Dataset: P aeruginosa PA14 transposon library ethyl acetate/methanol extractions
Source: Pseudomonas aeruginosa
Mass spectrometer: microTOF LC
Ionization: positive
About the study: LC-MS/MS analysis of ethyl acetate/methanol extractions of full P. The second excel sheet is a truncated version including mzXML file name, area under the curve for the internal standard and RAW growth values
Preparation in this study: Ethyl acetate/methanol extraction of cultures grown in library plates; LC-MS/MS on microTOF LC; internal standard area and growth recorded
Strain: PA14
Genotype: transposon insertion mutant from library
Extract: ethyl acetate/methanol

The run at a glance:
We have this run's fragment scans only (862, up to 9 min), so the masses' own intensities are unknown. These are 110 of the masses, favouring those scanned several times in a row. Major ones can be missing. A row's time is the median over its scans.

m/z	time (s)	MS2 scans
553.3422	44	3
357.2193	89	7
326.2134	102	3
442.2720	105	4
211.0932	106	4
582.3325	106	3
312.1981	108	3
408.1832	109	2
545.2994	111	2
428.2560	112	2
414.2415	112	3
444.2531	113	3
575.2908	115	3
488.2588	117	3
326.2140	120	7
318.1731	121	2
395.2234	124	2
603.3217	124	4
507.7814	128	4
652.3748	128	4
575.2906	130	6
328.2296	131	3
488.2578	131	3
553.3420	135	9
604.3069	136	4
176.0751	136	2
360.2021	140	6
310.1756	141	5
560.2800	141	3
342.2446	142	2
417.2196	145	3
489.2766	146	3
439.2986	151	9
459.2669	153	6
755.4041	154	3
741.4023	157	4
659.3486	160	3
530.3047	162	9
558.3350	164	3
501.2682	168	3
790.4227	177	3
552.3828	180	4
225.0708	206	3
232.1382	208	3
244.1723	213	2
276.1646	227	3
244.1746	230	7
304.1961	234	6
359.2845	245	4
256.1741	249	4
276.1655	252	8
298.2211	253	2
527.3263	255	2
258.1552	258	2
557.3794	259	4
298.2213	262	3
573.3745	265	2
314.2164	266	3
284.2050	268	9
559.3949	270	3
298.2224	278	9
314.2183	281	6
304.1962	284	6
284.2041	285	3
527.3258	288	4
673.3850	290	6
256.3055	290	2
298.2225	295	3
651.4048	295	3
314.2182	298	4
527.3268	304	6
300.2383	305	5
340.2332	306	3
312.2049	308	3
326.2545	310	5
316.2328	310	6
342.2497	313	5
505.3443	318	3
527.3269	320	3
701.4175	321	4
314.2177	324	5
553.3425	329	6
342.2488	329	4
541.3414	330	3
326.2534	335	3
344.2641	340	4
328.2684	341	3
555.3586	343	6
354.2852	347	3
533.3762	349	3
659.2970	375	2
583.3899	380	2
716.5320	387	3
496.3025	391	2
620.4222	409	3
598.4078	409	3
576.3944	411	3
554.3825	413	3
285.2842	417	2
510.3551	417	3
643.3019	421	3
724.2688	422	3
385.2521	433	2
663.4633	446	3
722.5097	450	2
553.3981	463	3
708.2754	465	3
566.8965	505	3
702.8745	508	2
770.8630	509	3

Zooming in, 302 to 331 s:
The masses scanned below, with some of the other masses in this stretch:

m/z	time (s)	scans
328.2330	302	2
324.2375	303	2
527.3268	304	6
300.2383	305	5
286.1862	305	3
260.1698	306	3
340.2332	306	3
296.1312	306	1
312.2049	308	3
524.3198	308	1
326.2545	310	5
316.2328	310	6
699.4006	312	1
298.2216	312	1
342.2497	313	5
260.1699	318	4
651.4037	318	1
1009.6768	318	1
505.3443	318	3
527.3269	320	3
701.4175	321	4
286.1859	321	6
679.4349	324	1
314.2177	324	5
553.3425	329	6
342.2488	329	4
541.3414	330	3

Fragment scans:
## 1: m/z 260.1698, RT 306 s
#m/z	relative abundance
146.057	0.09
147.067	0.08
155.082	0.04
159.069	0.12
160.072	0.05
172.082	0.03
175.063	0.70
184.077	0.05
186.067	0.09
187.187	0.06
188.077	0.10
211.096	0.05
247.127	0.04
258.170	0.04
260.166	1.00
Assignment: Probably not a sample metabolite as such: calcium adduct ion, CaC15H26N+.

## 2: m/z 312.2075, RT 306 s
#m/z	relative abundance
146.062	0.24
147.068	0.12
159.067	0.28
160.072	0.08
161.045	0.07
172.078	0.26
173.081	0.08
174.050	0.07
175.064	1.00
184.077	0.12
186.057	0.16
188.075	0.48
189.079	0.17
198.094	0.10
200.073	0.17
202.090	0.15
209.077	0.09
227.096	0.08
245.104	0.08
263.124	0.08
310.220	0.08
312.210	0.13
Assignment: Probably not a sample metabolite as such: calcium adduct ion, CaC13H33N2O2Na+.

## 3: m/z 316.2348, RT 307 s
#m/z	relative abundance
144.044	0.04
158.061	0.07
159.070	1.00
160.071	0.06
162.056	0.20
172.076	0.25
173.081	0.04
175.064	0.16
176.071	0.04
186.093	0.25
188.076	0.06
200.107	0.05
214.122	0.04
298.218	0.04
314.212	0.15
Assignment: Probably not a sample metabolite as such: magnesium adduct ion, MgC16H33N2ONa+.

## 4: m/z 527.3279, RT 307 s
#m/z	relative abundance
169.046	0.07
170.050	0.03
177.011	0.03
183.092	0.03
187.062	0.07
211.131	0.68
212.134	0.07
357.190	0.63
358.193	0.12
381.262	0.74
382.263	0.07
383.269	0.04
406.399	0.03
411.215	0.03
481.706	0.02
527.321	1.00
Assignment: Likely Rha-C10-C10, CCCCCCCC(CC(=O)O)OC(=O)CC(CCCCCCC)OC1OC(C)C(O)C(O)C1O or a close isomer (C26H48O9, [M+Na]+). Likely class: Fatty Acyls.
Peaks:
- 527.321: C26H48NaO9+ precursor
- 187.062: C8H11O5+
- 169.046: C6H10NaO4+

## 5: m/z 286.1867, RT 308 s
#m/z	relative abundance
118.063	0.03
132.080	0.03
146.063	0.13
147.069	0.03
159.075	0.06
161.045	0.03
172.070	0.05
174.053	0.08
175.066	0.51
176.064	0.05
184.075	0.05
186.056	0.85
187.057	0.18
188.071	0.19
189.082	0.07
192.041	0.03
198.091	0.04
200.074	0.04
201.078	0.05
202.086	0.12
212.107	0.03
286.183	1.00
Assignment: Probably not a sample metabolite as such: calcium adduct ion, CaC15H29NNa+.

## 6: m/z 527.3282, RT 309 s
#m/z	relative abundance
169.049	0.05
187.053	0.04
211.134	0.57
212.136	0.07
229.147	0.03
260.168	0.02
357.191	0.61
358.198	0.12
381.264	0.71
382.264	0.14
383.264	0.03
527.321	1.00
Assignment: Likely Rha-C10-C10, CCCCCCCC(CC(=O)O)OC(=O)CC(CCCCCCC)OC1OC(C)C(O)C(O)C1O or a close isomer (C26H48O9, [M+Na]+). Likely class: Fatty Acyls.
Peaks:
- 527.321: C26H48NaO9+ precursor
- 383.264: C18H39O8+
- 211.134: C12H19O3+

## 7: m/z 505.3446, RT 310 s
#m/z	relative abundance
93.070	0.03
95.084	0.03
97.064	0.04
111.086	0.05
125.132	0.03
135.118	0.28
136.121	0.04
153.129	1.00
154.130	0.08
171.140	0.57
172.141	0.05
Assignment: Likely Rha-C10-C10, CCCCCCCC(CC(=O)O)OC(=O)CC(CCCCCCC)OC1OC(C)C(O)C(O)C1O or a close isomer (C26H48O9, [M+H]+). Likely class: Fatty Acyls.
Peaks:
- 171.140: C10H19O2+
- 153.129: C10H17O+
- 135.118: C10H15+

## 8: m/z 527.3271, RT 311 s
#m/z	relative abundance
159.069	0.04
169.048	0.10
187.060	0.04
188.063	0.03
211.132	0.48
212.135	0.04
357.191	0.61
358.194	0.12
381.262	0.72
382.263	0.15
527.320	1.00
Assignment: Likely Rha-C10-C10, CCCCCCCC(CC(=O)O)OC(=O)CC(CCCCCCC)OC1OC(C)C(O)C(O)C1O or a close isomer (C26H48O9, [M+Na]+). Likely class: Fatty Acyls.
Peaks:
- 527.320: C26H48NaO9+ precursor
- 381.262: C20H38NaO5+

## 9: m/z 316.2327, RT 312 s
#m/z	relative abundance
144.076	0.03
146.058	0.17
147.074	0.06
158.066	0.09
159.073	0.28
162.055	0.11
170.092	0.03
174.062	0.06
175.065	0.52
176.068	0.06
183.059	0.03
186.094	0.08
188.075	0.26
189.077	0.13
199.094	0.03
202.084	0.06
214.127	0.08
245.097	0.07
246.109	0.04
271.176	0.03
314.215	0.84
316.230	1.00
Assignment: Tentative composition C20H30NO2+.

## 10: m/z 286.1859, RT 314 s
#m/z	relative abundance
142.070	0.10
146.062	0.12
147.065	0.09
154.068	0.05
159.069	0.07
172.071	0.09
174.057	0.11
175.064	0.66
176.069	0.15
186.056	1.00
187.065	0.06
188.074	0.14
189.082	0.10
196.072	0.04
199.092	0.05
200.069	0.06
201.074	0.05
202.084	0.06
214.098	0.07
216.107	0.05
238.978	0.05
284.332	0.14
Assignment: Probably not a sample metabolite as such: calcium adduct ion, CaC17H28N+. A better scan would help confirm this.

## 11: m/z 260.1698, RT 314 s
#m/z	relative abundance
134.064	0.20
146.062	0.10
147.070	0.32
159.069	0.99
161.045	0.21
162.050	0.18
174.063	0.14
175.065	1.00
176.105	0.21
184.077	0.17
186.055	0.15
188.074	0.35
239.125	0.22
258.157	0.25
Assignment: Probably not a sample metabolite as such: calcium adduct ion, CaC15H26N+.

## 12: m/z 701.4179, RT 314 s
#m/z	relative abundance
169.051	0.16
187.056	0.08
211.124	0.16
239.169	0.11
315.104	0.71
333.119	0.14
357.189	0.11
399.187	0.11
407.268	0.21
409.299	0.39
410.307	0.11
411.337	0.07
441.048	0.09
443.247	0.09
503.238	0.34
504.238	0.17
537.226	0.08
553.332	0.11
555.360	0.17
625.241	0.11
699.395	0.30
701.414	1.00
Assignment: C34H62NaO13+; most likely C34H62O13 as [M+Na]+. No structure assigned. A better scan would help confirm this.
Peaks:
- 701.414: C34H62NaO13+ precursor
- 553.332: C28H50NaO9+
- 443.247: C19H39O11+
- 409.299: C24H41O5+
- 407.268: C20H39O8+
- 399.187: C16H31O11+
- 169.051: C8H9O4+
Chance of each structure for C34H62O13 [M+Na]+:
- CCCCCCCCCC(CC(=O)O)OC(=O)CC(CCCCCCC)OC1OC(C)C(O)C(O)C1OC1OC(C)C(O)C(O)C1O: 0.24
- none of these: 0.76

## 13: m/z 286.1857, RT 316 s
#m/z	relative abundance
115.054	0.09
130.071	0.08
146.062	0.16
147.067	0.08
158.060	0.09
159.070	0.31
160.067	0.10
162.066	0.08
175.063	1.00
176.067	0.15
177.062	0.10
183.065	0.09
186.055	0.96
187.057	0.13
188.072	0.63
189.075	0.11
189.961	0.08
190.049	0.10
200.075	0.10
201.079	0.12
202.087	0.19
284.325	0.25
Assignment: Probably not a sample metabolite as such: calcium adduct ion, CaC17H28N+. A better scan would help confirm this.

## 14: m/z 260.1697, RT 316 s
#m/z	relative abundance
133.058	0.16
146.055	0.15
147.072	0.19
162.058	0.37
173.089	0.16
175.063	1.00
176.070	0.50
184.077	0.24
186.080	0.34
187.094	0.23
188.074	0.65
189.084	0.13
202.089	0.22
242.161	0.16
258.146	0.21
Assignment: Probably not a sample metabolite as such: calcium adduct ion, CaC15H26N+. A better scan would help confirm this.

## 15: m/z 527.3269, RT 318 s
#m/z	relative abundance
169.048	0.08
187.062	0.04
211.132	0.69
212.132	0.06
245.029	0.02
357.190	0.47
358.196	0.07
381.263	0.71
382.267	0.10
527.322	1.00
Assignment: Appears at about the same time as scan 7, and the two masses fit one molecule, C26H48O9, as [M+H]+ there and [M+Na]+ here. Likely Rha-C10-C10, CCCCCCCC(CC(=O)O)OC(=O)CC(CCCCCCC)OC1OC(C)C(O)C(O)C1O or a close isomer (C26H48O9, [M+Na]+). Likely class: Fatty Acyls.
Peaks:
- 527.322: C26H48NaO9+ precursor
- 187.062: C8H11O5+

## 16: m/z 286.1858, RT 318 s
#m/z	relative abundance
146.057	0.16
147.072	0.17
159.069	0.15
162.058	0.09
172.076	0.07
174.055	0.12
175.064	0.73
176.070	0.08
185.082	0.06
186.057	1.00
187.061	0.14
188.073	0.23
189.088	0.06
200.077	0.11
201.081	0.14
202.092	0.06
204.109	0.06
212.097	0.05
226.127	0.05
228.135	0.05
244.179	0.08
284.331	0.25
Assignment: Probably not a sample metabolite as such: calcium adduct ion, CaC15H29NNa+.

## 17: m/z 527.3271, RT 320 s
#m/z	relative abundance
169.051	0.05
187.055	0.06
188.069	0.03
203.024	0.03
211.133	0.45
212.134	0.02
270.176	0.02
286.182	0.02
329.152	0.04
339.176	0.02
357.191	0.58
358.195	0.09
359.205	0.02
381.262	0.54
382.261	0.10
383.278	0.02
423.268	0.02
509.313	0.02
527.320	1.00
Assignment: Elutes with scan 7, and together they fit one molecule, C26H48O9, as [M+H]+ there and [M+Na]+ here. Likely Rha-C10-C10, CCCCCCCC(CC(=O)O)OC(=O)CC(CCCCCCC)OC1OC(C)C(O)C(O)C1O or a close isomer (C26H48O9, [M+Na]+). Likely class: Fatty Acyls.
Peaks:
- 527.320: C26H48NaO9+ precursor
- 381.262: C20H38NaO5+
- 339.176: C16H28NaO6+
- 169.051: C8H9O4+

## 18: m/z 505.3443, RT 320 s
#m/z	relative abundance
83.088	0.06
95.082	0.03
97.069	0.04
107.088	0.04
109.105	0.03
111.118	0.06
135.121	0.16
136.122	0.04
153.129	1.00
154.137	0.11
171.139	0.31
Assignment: Likely Rha-C10-C10, CCCCCCCC(CC(=O)O)OC(=O)CC(CCCCCCC)OC1OC(C)C(O)C(O)C1O or a close isomer (C26H48O9, [M+H]+). Likely class: Fatty Acyls.
Peaks:
- 171.139: C10H19O2+
- 153.129: C10H17O+
- 111.118: C8H15+

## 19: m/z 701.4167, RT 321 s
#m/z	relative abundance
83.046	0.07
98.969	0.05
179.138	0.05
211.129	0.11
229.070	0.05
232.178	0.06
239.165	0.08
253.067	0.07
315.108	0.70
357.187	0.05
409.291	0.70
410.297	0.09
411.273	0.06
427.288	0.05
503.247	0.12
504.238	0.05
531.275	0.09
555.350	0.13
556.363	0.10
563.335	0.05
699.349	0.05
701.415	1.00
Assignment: Tentatively CCCCCCCCCC(CC(=O)O)OC(=O)CC(CCCCCCC)OC1OC(C)C(O)C(O)C1OC1OC(C)C(O)C(O)C1O or a related isomer (C34H62O13, [M+Na]+). Likely class: Fatty Acyls.
Peaks:
- 701.415: C34H62NaO13+ precursor
- 563.335: C26H52NaO11+
- 555.350: C28H52NaO9+
- 427.288: C20H43O9+
- 239.165: C14H23O3+
- 211.129: C10H20NaO3+
- 83.046: C3H8NaO+
Chance of each structure for C34H62O13 [M+Na]+:
- CCCCCCCCCC(CC(=O)O)OC(=O)CC(CCCCCCC)OC1OC(C)C(O)C(O)C1OC1OC(C)C(O)C(O)C1O: 0.38
- none of these: 0.62

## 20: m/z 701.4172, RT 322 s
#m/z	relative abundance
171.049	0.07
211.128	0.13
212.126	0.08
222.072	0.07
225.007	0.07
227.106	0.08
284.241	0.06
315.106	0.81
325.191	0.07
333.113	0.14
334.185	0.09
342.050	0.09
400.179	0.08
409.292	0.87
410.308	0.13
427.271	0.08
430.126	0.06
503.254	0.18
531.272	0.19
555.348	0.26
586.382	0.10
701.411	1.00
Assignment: Tentatively CCCCCCCCCC(CC(=O)O)OC(=O)CC(CCCCCCC)OC1OC(C)C(O)C(O)C1OC1OC(C)C(O)C(O)C1O or a related isomer (C34H62O13, [M+Na]+). Likely class: Fatty Acyls. A better scan would help confirm this.
Peaks:
- 701.411: C34H62NaO13+ precursor
- 555.348: C28H52NaO9+
- 531.272: C24H44NaO11+
- 503.254: C24H39O11+
- 211.128: C10H20NaO3+
- 171.049: C4H11O7+
Chance of each structure for C34H62O13 [M+Na]+:
- CCCCCCCCCC(CC(=O)O)OC(=O)CC(CCCCCCC)OC1OC(C)C(O)C(O)C1OC1OC(C)C(O)C(O)C1O: 0.34
- none of these: 0.66

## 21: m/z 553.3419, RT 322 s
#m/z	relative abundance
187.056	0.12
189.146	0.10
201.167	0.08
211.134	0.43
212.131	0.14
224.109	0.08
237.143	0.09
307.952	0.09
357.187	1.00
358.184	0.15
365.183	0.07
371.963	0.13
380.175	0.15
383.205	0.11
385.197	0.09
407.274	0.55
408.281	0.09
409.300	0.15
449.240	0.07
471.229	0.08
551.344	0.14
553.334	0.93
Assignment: C28H50NaO9+; most likely C28H50O9 as [M+Na]+. No structure assigned. A better scan would help confirm this.
Peaks:
- 553.334: C28H50NaO9+ precursor
- 409.300: C24H41O5+
- 407.274: C22H40NaO5+
- 365.183: C16H29O9+
- 211.134: C12H19O3+
Chance of each structure for C28H50O9 [M+Na]+:
- CCCCCCC=CCC(CC(=O)OC(CCCCCCC)CC(=O)O)OC1OC(C)C(O)C(O)C1O: 0.16
- CCCCCCCC=CC(CC(=O)O)OC(=O)CC(CCCCCCC)OC1OC(C)C(O)C(O)C1O (in silico): 0.05
- none of these: 0.79

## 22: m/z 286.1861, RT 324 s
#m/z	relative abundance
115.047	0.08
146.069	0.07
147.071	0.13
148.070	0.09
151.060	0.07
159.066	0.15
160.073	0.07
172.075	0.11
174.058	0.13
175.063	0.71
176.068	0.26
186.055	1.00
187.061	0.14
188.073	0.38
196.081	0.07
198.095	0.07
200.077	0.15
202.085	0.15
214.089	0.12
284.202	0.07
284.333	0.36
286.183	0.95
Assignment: Probably not a sample metabolite as such: calcium adduct ion, CaC17H28N+. A better scan would help confirm this.

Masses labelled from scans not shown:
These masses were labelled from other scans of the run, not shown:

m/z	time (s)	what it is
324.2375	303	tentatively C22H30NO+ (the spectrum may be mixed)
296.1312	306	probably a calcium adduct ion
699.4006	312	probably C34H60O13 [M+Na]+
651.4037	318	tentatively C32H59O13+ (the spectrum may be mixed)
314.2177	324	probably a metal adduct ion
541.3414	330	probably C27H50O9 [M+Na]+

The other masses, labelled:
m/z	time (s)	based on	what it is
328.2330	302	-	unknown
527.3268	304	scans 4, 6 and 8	likely Rha-C10-C10 or an isomer, C26H48O9 [M+Na]+
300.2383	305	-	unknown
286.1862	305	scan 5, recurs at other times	probably a calcium adduct ion (perhaps background, or a peak's tail)
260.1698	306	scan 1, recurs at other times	probably a calcium adduct ion (perhaps background, or a peak's tail)
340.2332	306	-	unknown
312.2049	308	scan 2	probably a calcium adduct ion
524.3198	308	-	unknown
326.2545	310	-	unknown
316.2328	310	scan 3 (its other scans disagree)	probably a magnesium adduct ion
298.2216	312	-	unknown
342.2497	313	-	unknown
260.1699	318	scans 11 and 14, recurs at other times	probably a calcium adduct ion (perhaps background, or a peak's tail)
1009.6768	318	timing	probably [2M+H]+ of the molecule that gives 505.3443 (likely Rha-C10-C10 or an isomer)
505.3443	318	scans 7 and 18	likely Rha-C10-C10 or an isomer, C26H48O9 [M+H]+
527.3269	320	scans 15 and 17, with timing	probably [M+Na]+ of the molecule that gives 505.3443 (likely Rha-C10-C10 or an isomer)
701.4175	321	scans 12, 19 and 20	tentatively CCCCCCCCCC(CC(=O)O)OC(=O)CC(CCCCCCC)OC1OC(C)C(O)C(O)C1OC1OC(C)C(O)C(O)C1O or an isomer, C34H62O13 [M+Na]+
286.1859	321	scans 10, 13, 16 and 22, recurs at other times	probably a calcium adduct ion (perhaps background, or a peak's tail)
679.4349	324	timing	probably [M+H]+ of the molecule that gives 701.4175 (C34H62O13)
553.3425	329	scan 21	probably C28H50O9 [M+Na]+
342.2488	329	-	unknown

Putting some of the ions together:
- At 318 s, 3 masses probably come from one molecule, likely Rha-C10-C10 or an isomer (C26H48O9): 505.3443 [M+H]+, 527.3269 [M+Na]+ and 1009.6768 [2M+H]+.
- At 321 s, 2 masses probably come from one molecule, tentatively CCCCCCCCCC(CC(=O)O)OC(=O)CC(CCCCCCC)OC1OC(C)C(O)C(O)C1OC1OC(C)C(O)C(O)C1O or an isomer (C34H62O13): 701.4175 [M+Na]+ and 679.4349 [M+H]+.